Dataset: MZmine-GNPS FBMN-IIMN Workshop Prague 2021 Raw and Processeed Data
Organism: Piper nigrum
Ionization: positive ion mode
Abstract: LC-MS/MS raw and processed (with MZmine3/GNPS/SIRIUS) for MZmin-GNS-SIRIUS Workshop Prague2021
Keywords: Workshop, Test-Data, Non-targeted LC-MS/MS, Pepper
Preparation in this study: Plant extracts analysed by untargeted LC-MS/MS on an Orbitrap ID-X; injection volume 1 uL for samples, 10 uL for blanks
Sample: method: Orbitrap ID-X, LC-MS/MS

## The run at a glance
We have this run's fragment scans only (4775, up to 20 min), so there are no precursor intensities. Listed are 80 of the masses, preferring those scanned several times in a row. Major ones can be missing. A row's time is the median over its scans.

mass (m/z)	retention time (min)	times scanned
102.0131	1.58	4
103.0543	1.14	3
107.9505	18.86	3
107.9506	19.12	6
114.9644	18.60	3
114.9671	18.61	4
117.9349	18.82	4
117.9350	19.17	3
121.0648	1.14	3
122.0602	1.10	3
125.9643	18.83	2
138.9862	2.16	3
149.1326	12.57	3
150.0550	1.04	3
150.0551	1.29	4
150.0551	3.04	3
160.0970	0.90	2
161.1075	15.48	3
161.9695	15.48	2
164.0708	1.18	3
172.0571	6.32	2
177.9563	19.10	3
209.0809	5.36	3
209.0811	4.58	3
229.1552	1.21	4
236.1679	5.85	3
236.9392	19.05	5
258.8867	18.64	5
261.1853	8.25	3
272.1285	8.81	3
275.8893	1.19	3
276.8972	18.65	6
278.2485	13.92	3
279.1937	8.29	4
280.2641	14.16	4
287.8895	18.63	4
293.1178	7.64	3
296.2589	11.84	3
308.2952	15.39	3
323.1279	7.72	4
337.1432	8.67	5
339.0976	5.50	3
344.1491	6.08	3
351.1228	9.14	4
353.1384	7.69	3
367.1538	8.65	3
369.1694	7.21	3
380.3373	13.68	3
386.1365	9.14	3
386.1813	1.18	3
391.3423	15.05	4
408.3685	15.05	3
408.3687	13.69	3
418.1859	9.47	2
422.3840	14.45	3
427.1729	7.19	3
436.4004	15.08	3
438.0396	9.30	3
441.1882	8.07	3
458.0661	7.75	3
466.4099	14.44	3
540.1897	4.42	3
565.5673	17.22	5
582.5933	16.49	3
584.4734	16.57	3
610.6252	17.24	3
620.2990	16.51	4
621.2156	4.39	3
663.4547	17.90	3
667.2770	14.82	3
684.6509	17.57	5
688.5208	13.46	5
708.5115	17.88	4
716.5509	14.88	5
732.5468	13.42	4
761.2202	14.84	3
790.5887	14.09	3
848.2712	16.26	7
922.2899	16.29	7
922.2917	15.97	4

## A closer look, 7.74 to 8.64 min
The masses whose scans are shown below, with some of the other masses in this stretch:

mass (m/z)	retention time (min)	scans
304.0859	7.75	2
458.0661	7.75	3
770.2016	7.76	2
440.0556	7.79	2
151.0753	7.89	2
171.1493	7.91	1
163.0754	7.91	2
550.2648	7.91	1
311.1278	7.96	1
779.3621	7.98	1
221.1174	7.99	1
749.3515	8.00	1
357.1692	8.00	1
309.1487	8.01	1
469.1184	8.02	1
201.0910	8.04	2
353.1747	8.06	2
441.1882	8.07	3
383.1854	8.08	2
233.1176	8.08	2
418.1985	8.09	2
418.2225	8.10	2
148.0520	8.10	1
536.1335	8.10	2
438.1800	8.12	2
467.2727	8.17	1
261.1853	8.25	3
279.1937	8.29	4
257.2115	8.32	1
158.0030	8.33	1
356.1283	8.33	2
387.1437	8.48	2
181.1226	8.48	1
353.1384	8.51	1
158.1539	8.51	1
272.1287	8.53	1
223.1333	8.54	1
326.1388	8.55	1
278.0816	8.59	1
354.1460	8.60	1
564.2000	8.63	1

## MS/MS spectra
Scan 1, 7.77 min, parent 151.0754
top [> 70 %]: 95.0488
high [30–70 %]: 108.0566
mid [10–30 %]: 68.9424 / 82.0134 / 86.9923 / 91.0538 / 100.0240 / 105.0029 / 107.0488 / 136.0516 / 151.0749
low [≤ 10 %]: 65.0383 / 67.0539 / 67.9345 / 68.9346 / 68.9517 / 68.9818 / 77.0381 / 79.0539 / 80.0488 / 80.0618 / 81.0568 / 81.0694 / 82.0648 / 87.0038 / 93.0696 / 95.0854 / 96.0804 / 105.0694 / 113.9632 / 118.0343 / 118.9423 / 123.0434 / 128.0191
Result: Composition C9H11O2+; not identified further. Confidence 1.00.
Peaks:
67.0539 C5H7+ loss of C4H4O2
77.0381 C6H5+ loss of C3H6O2
79.0539 C6H7+ loss of C3H4O2
81.0694 C6H9+ loss of C3H2O2
91.0538 C7H7+ loss of C2H4O2
93.0696 C7H9+ loss of C2H2O2
95.0488 C6H7O+ loss of C3H4O
107.0488 C7H7O+ loss of C2H4O
108.0566 C7H8O+•
123.0434 C7H7O2+ loss of C2H4
136.0516 C8H8O2+•
151.0749 C9H11O2+ precursor

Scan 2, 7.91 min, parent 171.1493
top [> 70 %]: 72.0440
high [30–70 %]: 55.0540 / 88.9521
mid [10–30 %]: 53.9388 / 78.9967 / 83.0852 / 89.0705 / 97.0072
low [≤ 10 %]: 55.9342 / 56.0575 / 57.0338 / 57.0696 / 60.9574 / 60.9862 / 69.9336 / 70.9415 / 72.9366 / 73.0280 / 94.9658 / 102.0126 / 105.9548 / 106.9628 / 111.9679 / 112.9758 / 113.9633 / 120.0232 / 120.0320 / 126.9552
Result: Likely formula C9H18N2O ([M+H]+, ion C9H19N2O+). Confidence 0.98.
Chance of each structure for C9H18N2O [M+H]+:
3-Cyclohexyl-1,1-dimethylurea, CN(C)C(=O)NC1CCCCC1, p=0.45
something else, p=0.55
Peaks:
55.0540 C4H7+ loss of C5H12N2O
57.0696 C4H9+ loss of C5H10N2O
72.0440 C3H6NO+ loss of C6H13N
83.0852 C6H11+ loss of C3H8N2O
89.0705 C3H9N2O+ loss of C6H10

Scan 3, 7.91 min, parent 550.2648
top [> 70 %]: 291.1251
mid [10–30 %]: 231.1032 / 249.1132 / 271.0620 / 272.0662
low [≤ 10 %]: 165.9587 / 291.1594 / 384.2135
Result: Candidate ion formulas, none certain: C28H40NO10+, score 0.70.

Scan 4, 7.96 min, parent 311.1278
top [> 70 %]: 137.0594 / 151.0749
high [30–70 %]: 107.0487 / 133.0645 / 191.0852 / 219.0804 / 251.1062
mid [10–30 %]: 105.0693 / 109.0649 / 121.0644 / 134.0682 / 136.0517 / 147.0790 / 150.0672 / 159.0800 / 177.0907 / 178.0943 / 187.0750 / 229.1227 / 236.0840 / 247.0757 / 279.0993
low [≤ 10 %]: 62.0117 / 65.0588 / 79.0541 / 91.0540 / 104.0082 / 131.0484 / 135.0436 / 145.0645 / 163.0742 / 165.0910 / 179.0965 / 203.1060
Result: Best ion formula, uncertain: C19H19O4+. Confidence 0.70.
Peaks:
79.0541 C6H7+
91.0540 C7H7+
105.0693 C8H9+
107.0487 C7H7O+
109.0649 C7H9O+
121.0644 C8H9O+ loss of C11H10O3
131.0484 C9H7O+ loss of C10H12O3
133.0645 C9H9O+ loss of C10H10O3
135.0436 C8H7O2+ loss of C11H12O2
136.0517 C8H8O2+•
137.0594 C8H9O2+ loss of C11H10O2
145.0645 C10H9O+ loss of C9H10O3
147.0790 C10H11O+ loss of C9H8O3
150.0672 C9H10O2+•
151.0749 C9H11O2+ loss of C10H8O2
159.0800 C11H11O+ loss of C8H8O3
163.0742 C10H11O2+ loss of C9H8O2
165.0910 C10H13O2+ loss of C9H6O2
177.0907 C11H13O2+ loss of C8H6O2
187.0750 C12H11O2+ loss of C7H8O2
191.0852 C15H11+ loss of C4H8O4
203.1060 C13H15O2+ loss of C6H4O2
219.0804 C16H11O+ loss of C3H8O3
251.1062 C17H15O2+ loss of C2H4O2

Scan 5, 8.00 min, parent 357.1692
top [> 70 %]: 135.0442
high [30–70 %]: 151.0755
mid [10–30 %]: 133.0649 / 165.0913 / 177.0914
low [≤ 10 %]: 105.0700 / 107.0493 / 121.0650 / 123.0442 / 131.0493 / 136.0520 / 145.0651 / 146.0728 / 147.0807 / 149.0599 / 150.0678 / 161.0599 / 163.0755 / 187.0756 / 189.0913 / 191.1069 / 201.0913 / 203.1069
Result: Likely formula C21H24O5 ([M+H]+, ion C21H25O5+). Confidence 0.88.
Peaks:
105.0700 C8H9+
121.0650 C8H9O+
123.0442 C7H7O2+
131.0493 C9H7O+
133.0649 C9H9O+
135.0442 C8H7O2+
145.0651 C10H9O+
151.0755 C9H11O2+
165.0913 C10H13O2+ loss of C11H12O3
177.0914 C11H13O2+ loss of C10H12O3
203.1069 C13H15O2+ loss of C8H10O3

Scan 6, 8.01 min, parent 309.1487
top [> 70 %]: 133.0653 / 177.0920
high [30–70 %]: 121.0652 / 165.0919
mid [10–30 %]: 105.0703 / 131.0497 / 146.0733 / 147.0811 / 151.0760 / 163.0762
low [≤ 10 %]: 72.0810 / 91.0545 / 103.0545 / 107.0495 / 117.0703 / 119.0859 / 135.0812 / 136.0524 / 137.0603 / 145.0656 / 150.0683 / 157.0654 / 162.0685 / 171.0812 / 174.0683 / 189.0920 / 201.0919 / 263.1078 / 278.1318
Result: Fragments with one fitting formula: 107.0495 C7H7O+, 103.0545 C8H7+.

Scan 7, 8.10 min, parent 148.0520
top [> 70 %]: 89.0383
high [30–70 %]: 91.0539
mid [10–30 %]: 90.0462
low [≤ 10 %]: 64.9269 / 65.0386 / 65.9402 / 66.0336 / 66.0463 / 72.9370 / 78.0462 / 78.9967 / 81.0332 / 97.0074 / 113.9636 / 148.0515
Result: Fragments with one fitting formula: 91.0539 C7H7+, 89.0383 C7H5+, 81.0332 C5H5O+.

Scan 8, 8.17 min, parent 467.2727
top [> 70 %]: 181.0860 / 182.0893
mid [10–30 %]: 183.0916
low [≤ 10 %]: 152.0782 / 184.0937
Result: Candidate ion formulas, none certain: C22H40N2NaO7+, score 0.31.

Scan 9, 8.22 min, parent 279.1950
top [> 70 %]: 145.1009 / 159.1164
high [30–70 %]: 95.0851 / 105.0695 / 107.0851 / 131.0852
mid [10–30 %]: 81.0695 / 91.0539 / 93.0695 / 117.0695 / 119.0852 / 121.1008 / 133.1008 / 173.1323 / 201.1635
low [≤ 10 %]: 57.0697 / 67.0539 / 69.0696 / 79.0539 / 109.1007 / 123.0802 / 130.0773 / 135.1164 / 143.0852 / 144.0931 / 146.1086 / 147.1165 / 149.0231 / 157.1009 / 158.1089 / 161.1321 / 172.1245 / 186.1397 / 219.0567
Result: Best ion formula, uncertain: C17H27O3+. Confidence 0.63.
Peaks:
67.0539 C5H7+
69.0696 C5H9+
79.0539 C6H7+
81.0695 C6H9+ loss of C11H18O3
91.0539 C7H7+ loss of C10H20O3
93.0695 C7H9+ loss of C10H18O3
95.0851 C7H11+ loss of C10H16O3
105.0695 C8H9+ loss of C9H18O3
107.0851 C8H11+ loss of C9H16O3
109.1007 C8H13+ loss of C9H14O3
117.0695 C9H9+ loss of C8H18O3
119.0852 C9H11+ loss of C8H16O3
121.1008 C9H13+ loss of C8H14O3
131.0852 C10H11+ loss of C7H16O3
133.1008 C10H13+ loss of C7H14O3
145.1009 C11H13+ loss of C6H14O3
147.1165 C11H15+ loss of C6H12O3
159.1164 C12H15+ loss of C5H12O3
161.1321 C12H17+ loss of C5H10O3
173.1323 C13H17+ loss of C4H10O3
201.1635 C15H21+ loss of C2H6O3

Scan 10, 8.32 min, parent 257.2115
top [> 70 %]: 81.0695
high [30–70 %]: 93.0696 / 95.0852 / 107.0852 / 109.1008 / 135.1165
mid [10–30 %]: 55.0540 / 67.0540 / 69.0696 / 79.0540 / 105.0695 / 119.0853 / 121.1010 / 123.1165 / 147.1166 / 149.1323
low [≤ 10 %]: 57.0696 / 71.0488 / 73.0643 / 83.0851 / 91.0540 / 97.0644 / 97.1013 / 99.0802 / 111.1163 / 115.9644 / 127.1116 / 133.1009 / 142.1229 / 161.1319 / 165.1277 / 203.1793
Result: Likely formula C15H28O3 ([M+H]+, ion C15H29O3+). Confidence 0.83. Likely class: Prenol lipids.
Peaks:
55.0540 C4H7+
67.0540 C5H7+ loss of C10H22O3
69.0696 C5H9+ loss of C10H20O3
71.0488 C4H7O+ loss of C11H22O2
79.0540 C6H7+
81.0695 C6H9+ loss of C9H20O3
83.0851 C6H11+ loss of C9H18O3
91.0540 C7H7+
93.0696 C7H9+
95.0852 C7H11+ loss of C8H18O3
97.0644 C6H9O+ loss of C9H20O2
105.0695 C8H9+
107.0852 C8H11+
109.1008 C8H13+ loss of C7H16O3
119.0853 C9H11+
121.1010 C9H13+
123.1165 C9H15+ loss of C6H14O3
127.1116 C8H15O+ loss of C7H14O2
133.1009 C10H13+
135.1165 C10H15+
161.1319 C12H17+
203.1793 C15H23+ loss of 3 H2O

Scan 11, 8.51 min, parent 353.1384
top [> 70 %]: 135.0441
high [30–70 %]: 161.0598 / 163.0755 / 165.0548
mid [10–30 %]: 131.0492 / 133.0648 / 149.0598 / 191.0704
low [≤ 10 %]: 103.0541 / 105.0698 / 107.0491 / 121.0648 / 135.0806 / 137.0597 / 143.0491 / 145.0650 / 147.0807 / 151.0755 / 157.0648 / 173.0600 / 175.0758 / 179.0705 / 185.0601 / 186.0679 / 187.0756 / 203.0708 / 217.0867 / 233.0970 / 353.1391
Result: Likely formula C21H24O7 ([M+H-2H2O]+, ion C21H21O5+). Confidence 0.70.
Chance of each structure for C21H24O7 [M+H-2H2O]+:
COc1cc(CC(CO)C(CO)Cc2ccc3c(c2)OCO3)cc2c1OCO2, p=0.20
something else, p=0.80
Peaks:
103.0541 C8H7+
131.0492 C9H7O+
133.0648 C9H9O+
135.0441 C8H7O2+
137.0597 C8H9O2+
149.0598 C9H9O2+
151.0755 C9H11O2+
161.0598 C10H9O2+ loss of C11H12O3
163.0755 C10H11O2+ loss of C11H10O3
165.0548 C9H9O3+ loss of C12H12O2
173.0600 C11H9O2+ loss of C10H12O3
175.0758 C11H11O2+ loss of C10H10O3
179.0705 C10H11O3+ loss of C11H10O2
185.0601 C12H9O2+ loss of C9H12O3
187.0756 C12H11O2+ loss of C9H10O3
191.0704 C11H11O3+ loss of C10H10O2
353.1391 C21H21O5+ precursor

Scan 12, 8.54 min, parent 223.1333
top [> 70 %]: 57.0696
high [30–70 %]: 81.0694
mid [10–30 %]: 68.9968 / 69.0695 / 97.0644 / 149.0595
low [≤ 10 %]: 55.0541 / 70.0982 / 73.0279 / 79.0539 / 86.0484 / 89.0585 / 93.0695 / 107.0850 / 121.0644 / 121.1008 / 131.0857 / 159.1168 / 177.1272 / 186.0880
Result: Composition C13H19O3+; not identified further. Confidence 1.00.
Peaks:
55.0541 C4H7+ loss of C9H12O3
57.0696 C4H9+ loss of C9H10O3
68.9968 C3HO2+ loss of C10H18O
69.0695 C5H9+ loss of C8H10O3
73.0279 C3H5O2+ loss of C10H14O
79.0539 C6H7+ loss of C7H12O3
81.0694 C6H9+ loss of C7H10O3
93.0695 C7H9+ loss of C6H10O3
97.0644 C6H9O+ loss of C7H10O2
107.0850 C8H11+ loss of C5H8O3
121.0644 C8H9O+ loss of C5H10O2
121.1008 C9H13+ loss of C4H6O3
131.0857 C10H11+ loss of C3H8O3
149.0595 C9H9O2+ loss of C4H10O
159.1168 C12H15+ loss of CH2O2 + H2O
177.1272 C12H17O+ loss of CH2O2

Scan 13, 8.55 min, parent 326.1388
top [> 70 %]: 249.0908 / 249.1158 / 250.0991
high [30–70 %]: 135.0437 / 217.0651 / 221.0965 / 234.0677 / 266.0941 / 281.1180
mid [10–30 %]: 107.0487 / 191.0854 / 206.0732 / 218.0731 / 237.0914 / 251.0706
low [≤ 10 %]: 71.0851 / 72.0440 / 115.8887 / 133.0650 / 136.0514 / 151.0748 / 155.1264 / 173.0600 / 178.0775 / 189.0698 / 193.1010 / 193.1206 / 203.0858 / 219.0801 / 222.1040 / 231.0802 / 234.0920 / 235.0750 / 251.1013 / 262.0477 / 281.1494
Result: Composition C19H20NO4+; not identified further. Confidence 1.00.
Peaks:
72.0440 C3H6NO+
107.0487 C7H7O+
133.0650 C9H9O+ loss of C10H11NO3
135.0437 C8H7O2+ loss of C11H13NO2
151.0748 C9H11O2+ loss of C10H9NO2
173.0600 C11H9O2+ loss of C8H11NO2
189.0698 C15H9+ loss of C4H11NO4
191.0854 C15H11+ loss of C4H9NO4
193.1010 C15H13+ loss of C4H7NO4
217.0651 C16H9O+
234.0677 C16H10O2+•
235.0750 C16H11O2+ loss of C3H9NO2
249.0908 C17H13O2+ loss of C2H7NO2
250.0991 C17H14O2+•
251.0706 C16H11O3+ loss of C3H9NO

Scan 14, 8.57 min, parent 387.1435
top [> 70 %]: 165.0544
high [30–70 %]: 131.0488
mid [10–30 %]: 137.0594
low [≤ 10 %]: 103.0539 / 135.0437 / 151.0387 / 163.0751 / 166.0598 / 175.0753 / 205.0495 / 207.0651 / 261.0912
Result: Likely formula C21H22O7 ([M+H]+, ion C21H23O7+). Confidence 0.97. Likely class: Furanoid lignans.
Chance of each structure for C21H22O7 [M+H]+:
COc1cc(CC2COC(=O)C2Cc2cc(OC)c3c(c2)OCO3)ccc1O (in silico), p=0.20
something else, p=0.80
Peaks:
103.0539 C8H7+
131.0488 C9H7O+
137.0594 C8H9O2+
163.0751 C10H11O2+
165.0544 C9H9O3+
175.0753 C11H11O2+

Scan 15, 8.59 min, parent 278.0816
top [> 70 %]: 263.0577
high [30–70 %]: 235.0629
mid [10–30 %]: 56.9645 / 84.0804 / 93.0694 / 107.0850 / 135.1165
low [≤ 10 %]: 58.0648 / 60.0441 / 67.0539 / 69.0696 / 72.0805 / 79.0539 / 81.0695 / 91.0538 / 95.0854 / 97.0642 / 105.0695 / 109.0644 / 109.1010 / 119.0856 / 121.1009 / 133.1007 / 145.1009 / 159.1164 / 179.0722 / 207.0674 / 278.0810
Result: Likely formula C17H11NO3 ([M+H]+, ion C17H12NO3+). Confidence 0.97.
Peaks:
235.0629 C15H9NO2+•
263.0577 C16H9NO3+•
278.0810 C17H12NO3+ precursor

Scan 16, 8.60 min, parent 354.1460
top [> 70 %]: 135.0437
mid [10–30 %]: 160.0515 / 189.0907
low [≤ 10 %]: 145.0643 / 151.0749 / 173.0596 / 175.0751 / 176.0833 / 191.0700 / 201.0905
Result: Candidate ion formulas, none certain: C16H21FN3O5+, score 0.78; C19H20N3O4+, score 0.14. The first would be C16H20FN3O5 as [M+H]+. If C16H21FN3O5+: assigned product ions: 201.0905 C13H13O2+, 160.0515 C5H7FN3O2+, 151.0749 C9H11O2+, 135.0437 C8H7O2+.

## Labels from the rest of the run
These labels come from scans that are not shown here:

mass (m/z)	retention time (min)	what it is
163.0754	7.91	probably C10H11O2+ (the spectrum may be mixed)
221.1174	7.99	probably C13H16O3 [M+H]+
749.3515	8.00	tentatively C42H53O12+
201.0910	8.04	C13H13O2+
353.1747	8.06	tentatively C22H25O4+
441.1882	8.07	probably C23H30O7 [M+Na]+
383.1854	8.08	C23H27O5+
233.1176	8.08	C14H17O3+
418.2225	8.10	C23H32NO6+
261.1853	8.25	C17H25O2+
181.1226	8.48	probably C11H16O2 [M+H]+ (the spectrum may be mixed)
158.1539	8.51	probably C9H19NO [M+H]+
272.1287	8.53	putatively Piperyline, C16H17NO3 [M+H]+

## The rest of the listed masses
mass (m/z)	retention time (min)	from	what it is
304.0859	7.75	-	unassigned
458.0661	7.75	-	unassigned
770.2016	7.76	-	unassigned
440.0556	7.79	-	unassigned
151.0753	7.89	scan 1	C9H11O2+
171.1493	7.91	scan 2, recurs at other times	probably C9H18N2O [M+H]+ (perhaps background, or a peak's tail)
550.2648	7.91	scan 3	unassigned
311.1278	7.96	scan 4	tentatively C19H19O4+
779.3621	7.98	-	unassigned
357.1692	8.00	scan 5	probably C21H24O5 [M+H]+
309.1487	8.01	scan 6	unassigned
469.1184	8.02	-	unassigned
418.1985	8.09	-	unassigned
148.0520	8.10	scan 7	unassigned
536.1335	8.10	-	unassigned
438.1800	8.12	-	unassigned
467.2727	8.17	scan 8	unassigned
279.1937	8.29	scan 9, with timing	tentatively C17H27O3+, though it may just be [M+Na]+ of the molecule that gives 257.2115 (C15H28O3)
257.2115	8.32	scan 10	probably C15H28O3 [M+H]+
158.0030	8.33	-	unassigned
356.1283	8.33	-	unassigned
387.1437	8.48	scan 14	probably C21H22O7 [M+H]+
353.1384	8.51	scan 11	probably C21H24O7 [M+H-2H2O]+
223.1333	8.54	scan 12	C13H19O3+
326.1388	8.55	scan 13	C19H20NO4+
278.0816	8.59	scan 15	probably C17H11NO3 [M+H]+
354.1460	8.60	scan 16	unassigned
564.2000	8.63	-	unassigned